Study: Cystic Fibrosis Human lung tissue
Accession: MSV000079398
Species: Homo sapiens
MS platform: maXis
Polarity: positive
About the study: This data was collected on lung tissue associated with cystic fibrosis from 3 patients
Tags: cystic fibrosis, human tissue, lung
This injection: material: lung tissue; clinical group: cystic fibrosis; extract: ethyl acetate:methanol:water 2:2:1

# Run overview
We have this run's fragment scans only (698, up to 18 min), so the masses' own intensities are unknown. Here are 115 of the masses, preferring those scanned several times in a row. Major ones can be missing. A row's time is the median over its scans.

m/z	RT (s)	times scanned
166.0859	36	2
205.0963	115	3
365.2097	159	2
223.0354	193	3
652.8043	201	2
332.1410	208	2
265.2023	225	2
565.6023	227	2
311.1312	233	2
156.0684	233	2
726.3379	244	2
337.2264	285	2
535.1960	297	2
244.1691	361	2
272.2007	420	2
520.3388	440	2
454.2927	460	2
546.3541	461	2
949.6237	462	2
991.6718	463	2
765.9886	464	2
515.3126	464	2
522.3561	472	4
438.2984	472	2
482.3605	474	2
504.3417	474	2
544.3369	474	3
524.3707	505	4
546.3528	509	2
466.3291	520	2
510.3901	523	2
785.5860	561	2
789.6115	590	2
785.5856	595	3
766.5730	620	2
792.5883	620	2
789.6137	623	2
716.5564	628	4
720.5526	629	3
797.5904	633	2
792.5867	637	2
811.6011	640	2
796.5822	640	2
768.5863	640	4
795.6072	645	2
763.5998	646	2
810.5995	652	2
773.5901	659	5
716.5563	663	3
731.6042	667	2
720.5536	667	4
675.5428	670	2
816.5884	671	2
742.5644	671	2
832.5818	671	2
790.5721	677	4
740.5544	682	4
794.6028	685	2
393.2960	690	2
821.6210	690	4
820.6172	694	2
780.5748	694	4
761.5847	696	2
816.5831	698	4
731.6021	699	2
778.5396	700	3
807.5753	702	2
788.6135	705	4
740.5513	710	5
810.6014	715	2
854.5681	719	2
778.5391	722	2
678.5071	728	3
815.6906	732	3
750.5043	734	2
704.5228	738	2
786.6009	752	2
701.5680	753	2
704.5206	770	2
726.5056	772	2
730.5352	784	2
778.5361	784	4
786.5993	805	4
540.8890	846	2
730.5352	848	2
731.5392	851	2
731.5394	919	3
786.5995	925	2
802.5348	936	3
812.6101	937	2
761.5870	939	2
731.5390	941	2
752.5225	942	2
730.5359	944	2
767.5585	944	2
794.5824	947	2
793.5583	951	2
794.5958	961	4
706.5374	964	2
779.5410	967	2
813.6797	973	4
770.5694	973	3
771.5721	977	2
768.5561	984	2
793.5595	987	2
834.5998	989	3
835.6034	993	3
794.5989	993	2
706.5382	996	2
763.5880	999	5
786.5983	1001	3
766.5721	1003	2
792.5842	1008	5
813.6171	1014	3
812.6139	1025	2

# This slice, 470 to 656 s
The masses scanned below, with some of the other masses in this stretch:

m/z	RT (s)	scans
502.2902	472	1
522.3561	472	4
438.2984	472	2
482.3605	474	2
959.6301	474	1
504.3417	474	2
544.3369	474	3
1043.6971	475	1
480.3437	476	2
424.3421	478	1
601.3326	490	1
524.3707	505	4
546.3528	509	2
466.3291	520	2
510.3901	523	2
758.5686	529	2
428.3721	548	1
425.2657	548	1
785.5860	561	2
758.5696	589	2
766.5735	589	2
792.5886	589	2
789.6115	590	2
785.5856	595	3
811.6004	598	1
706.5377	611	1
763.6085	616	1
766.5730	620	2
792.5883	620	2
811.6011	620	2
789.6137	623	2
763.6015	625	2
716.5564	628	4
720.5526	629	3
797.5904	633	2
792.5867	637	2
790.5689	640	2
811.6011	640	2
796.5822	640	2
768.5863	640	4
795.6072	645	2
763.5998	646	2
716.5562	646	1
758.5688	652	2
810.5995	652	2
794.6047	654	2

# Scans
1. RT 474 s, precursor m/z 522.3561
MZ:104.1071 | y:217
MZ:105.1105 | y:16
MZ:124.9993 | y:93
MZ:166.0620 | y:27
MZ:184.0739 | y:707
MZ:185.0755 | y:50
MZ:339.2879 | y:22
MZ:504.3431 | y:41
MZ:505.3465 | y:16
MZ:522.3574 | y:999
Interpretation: [M+H]+ of LPC 18:1, C26H52NO7P (rule-based lipid annotation).
Peak formulas, by exact mass:
522.3574 C26H53NO7P+ precursor
504.3431 C26H51NO6P+ (loss of H2O)
104.1071 C5H14NO+

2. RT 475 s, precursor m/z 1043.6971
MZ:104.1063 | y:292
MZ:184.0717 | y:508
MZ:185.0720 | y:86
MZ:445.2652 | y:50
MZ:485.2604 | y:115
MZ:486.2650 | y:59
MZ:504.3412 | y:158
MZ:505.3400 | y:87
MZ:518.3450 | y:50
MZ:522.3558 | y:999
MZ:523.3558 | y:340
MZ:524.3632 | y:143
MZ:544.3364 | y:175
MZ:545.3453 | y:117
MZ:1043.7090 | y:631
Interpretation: Elutes with scan 1, and the two masses fit one molecule, C26H52NO7P, as [M+H]+ there and [2M+H]+ here. So this ion is probably C52H105N2O14P2+.

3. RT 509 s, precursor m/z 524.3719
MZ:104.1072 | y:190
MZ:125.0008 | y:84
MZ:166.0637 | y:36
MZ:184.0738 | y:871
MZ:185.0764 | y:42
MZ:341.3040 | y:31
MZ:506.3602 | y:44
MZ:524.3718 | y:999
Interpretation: LPC 18:0, C26H54NO7P, [M+H]+; lysophosphatidylcholine by its class-specific fragments.
Peak formulas, by exact mass:
524.3718 C26H55NO7P+ precursor
506.3602 C26H53NO6P+ (loss of H2O)
104.1072 C5H14NO+

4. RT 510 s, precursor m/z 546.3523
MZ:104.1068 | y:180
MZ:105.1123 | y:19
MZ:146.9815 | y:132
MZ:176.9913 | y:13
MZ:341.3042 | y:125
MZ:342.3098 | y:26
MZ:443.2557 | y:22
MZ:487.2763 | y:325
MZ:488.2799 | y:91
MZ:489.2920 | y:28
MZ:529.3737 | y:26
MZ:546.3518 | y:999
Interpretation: Comes out with scan 3, and together they fit one molecule, C26H54NO7P, as [M+H]+ there and [M+Na]+ here. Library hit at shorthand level: LPC 18:0 | C26H54NO7P | [M+Na]+.
Peak formulas, by exact mass:
546.3518 C26H54NNaO7P+ precursor
487.2763 C23H45NaO7P+ (loss of C3H9N)
341.3042 C21H41O3+
176.9913 C3H7NaO5P+
104.1068 C5H14NO+

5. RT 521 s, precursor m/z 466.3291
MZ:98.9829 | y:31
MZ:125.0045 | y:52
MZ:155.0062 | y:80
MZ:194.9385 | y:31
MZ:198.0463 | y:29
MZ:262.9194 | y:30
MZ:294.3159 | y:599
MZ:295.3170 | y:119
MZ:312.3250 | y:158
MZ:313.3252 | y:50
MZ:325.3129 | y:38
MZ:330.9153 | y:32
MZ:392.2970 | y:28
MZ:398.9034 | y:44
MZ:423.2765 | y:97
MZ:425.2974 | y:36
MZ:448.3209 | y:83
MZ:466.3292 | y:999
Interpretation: Likely formula C23H48NO6P ([M+H]+, ion C23H49NO6P+). (p = 0.95). Likely class: Glycerophospholipids.
Candidates for C23H48NO6P [M+H]+, with the chance of each:
CCCCCCCCC=CCCCCCCCCNCCOP(=O)(O)OCC(O)CO (in silico), p=9%
not listed, p=91%
Peak formulas, by exact mass:
466.3292 C23H49NO6P+ precursor
448.3209 C23H47NO5P+ (loss of H2O)
312.3250 C20H42NO+
294.3159 C20H40N+
98.9829 H4O4P+

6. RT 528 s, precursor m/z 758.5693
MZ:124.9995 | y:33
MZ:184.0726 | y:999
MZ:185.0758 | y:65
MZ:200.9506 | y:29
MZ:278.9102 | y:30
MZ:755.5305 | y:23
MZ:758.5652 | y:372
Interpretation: Level 3: PC 34:2 | C42H80NO8P | [M+H]+.

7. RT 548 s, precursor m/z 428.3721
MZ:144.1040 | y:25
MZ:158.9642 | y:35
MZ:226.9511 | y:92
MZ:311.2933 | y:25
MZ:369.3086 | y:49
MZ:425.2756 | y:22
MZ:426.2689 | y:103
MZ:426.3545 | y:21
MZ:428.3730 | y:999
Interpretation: Best ion formula, uncertain: C25H50NO4+.

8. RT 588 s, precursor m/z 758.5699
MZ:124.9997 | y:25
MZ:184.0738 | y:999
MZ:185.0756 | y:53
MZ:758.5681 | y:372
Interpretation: [M+H]+ of PC 34:2, C42H80NO8P. (p = 0.97)

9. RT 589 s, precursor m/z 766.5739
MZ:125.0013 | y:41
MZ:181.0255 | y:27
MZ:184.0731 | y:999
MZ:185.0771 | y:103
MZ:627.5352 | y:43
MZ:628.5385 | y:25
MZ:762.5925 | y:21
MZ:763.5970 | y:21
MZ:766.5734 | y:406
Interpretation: ether phosphatidylcholine; PC O-36:5; C44H80NO7P; [M+H]+.
Peak formulas, by exact mass:
766.5734 C44H81NO7P+ precursor
627.5352 C41H71O4+

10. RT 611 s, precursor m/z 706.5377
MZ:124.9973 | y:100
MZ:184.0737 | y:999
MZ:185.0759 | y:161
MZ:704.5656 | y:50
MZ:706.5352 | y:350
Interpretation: Likely formula C38H76NO8P ([M+H]+, ion C38H77NO8P+). (p = 0.96)

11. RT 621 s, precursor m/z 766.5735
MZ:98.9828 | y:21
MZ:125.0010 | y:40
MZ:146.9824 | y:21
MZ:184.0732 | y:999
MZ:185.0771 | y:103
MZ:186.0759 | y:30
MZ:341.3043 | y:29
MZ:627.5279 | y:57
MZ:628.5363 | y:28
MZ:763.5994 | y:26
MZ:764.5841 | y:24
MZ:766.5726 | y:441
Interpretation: Ion formula C44H81NO7P+; adduct and structure open. (p = 1.00)

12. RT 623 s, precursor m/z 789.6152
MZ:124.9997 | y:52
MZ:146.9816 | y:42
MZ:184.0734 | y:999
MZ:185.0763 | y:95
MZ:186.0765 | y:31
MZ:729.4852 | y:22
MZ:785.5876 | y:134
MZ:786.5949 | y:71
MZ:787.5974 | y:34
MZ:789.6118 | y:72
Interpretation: Best ion formula, uncertain: C44H87NO8P+. The selected precursor is its M+1 isotope peak. (p = 0.51)

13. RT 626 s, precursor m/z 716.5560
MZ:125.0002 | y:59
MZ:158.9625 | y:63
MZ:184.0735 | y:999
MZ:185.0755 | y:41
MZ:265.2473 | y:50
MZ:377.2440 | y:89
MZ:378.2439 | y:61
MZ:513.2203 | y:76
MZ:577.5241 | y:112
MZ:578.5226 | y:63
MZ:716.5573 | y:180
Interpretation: Lipid: PC O-32:2 (C40H78NO7P, [M+H]+).
Peak formulas, by exact mass:
716.5573 C40H79NO7P+ precursor
578.5226 C33H73NO4P+

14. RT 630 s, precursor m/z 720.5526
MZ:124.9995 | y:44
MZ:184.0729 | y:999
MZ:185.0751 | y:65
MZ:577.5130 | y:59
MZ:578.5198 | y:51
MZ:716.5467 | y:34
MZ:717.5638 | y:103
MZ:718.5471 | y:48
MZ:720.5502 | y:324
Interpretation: Lipid: PC 31:0 (C39H78NO8P, [M+H]+).

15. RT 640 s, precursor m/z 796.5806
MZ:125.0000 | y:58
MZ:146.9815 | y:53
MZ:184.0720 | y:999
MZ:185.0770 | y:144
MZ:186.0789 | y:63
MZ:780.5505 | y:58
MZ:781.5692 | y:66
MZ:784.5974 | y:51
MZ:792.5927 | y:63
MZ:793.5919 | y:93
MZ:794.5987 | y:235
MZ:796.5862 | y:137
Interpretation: Best ion formula, uncertain: C45H83NO8P+.
Peak formulas, by exact mass:
796.5862 C45H83NO8P+ precursor
780.5505 C44H79NO8P+ (loss of CH4)

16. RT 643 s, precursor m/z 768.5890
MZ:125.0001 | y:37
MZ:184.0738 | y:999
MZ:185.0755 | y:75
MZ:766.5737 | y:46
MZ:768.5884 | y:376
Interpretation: [M+H]+ of PC O-36:4, C44H82NO7P (rule-based lipid annotation). Only the total of carbons and double bonds is known.

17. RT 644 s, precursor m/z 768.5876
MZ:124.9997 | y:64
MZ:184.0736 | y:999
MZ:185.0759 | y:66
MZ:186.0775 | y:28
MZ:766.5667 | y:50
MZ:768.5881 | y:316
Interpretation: ether phosphatidylcholine; PC O-36:4; C44H82NO7P; [M+H]+.

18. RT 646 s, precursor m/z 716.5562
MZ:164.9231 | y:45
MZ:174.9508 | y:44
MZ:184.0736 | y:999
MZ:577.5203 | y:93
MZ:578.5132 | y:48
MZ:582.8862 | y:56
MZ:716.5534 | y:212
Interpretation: ether phosphatidylcholine; PC O-32:2; C40H78NO7P; [M+H]+. Only the total of carbons and double bonds is known.
Peak formulas, by exact mass:
716.5534 C40H79NO7P+ precursor
578.5132 C36H68NO4+
577.5203 C37H69O4+

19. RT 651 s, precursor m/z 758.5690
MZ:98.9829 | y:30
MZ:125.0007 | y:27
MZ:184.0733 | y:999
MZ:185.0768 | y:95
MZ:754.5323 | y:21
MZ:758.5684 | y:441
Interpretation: Lipid: PC 34:2 (C42H80NO8P, [M+H]+).

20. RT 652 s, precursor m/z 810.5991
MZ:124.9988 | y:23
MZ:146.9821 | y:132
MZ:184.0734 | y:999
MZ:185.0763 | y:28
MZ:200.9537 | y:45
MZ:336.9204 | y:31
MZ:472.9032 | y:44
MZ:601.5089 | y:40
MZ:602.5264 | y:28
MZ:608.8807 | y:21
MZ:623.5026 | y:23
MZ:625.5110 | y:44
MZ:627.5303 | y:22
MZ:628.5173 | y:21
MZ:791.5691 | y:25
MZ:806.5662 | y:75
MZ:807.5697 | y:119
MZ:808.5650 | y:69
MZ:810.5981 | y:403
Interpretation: Likely formula C46H84NO8P ([M+H]+, ion C46H85NO8P+). (p = 0.94). Likely class: Glycerophospholipids.
Peak formulas, by exact mass:
810.5981 C46H85NO8P+ precursor
625.5110 C34H74O7P+

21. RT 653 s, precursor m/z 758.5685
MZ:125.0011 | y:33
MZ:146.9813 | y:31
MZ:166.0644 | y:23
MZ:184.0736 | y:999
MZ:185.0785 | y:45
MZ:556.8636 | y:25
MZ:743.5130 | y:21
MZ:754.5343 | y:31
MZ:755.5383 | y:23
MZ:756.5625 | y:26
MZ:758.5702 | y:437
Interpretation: [M+H]+ of PC 34:2, C42H80NO8P. (p = 0.96)

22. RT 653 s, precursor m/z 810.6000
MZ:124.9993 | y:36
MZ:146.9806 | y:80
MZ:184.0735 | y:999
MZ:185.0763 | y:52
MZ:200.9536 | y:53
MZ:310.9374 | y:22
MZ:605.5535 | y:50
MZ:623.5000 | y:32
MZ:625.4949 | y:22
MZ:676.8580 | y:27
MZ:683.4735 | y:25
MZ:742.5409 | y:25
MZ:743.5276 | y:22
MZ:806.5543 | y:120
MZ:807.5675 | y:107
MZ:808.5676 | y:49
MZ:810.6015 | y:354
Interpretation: Likely formula C46H84NO8P ([M+H]+, ion C46H85NO8P+). (p = 0.93). Likely class: Glycerophospholipids.
Peak formulas, by exact mass:
810.6015 C46H85NO8P+ precursor
605.5535 C39H73O4+

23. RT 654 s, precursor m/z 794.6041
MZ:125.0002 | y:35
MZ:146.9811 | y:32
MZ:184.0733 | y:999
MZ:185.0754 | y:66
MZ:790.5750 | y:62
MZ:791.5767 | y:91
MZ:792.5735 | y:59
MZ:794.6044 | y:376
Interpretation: Likely formula C46H84NO7P ([M+H]+, ion C46H85NO7P+). (p = 0.93) Likely class: Glycerophospholipids.

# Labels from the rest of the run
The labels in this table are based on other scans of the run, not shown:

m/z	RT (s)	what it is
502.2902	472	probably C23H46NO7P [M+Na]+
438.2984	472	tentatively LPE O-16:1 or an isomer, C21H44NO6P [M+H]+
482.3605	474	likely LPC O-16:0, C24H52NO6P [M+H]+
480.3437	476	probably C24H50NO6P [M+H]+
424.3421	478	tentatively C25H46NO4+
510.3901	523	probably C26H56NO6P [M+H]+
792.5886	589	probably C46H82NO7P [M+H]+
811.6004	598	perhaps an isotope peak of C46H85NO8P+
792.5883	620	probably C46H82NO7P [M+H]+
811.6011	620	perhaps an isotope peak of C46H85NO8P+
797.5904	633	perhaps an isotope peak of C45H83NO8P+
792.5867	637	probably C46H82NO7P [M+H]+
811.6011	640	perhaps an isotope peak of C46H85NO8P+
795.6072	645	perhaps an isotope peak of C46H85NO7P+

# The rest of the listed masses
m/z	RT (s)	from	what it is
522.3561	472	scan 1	LPC 18:1, C26H52NO7P [M+H]+
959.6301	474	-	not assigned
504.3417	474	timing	probably [M+Na]+ of the molecule that gives 482.3605 (likely LPC O-16:0)
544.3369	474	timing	probably [M+Na]+ of the molecule that gives 522.3561 (LPC 18:1)
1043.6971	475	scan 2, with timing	probably [2M+H]+ of the molecule that gives 522.3561 (LPC 18:1)
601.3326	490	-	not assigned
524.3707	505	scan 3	LPC 18:0, C26H54NO7P [M+H]+
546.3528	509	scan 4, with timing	probably [M+Na]+ of the molecule that gives 524.3707 (LPC 18:0)
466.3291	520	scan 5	probably C23H48NO6P [M+H]+
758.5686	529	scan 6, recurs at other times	PC 34:2, C42H80NO8P [M+H]+ (perhaps background, or a peak's tail)
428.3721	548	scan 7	tentatively C25H50NO4+
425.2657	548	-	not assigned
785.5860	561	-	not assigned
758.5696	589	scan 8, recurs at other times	PC 34:2, C42H80NO8P [M+H]+ (perhaps background, or a peak's tail)
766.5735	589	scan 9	PC O-36:5, C44H80NO7P [M+H]+
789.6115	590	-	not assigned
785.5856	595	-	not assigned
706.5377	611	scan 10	probably C38H76NO8P [M+H]+
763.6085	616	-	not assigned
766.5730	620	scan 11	C44H81NO7P+
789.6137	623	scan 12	perhaps an isotope peak of C44H87NO8P+
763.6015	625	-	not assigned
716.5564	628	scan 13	PC O-32:2, C40H78NO7P [M+H]+
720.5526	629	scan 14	PC 31:0, C39H78NO8P [M+H]+
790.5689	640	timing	probably [M+Na]+ of the molecule that gives 768.5863 (PC O-36:4)
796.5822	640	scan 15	tentatively C45H83NO8P+
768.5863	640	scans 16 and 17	PC O-36:4, C44H82NO7P [M+H]+
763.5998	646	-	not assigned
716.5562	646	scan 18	PC O-32:2, C40H78NO7P [M+H]+
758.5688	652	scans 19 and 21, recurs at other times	PC 34:2, C42H80NO8P [M+H]+ (perhaps background, or a peak's tail)
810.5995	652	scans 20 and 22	probably C46H84NO8P [M+H]+
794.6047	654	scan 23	probably C46H84NO7P [M+H]+

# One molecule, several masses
- At 472 s, 3 masses probably come from one molecule, LPC 18:1 (C26H52NO7P): 522.3561 [M+H]+, 544.3369 [M+Na]+ and 1043.6971 [2M+H]+.
- At 474 s, 2 masses probably come from one molecule, likely LPC O-16:0 (C24H52NO6P): 482.3605 [M+H]+ and 504.3417 [M+Na]+.
- At 505 s, 2 masses probably come from one molecule, LPC 18:0 (C26H54NO7P): 524.3707 [M+H]+ and 546.3528 [M+Na]+.
- At 640 s, 2 masses probably come from one molecule, PC O-36:4 (C44H82NO7P): 768.5863 [M+H]+ and 790.5689 [M+Na]+.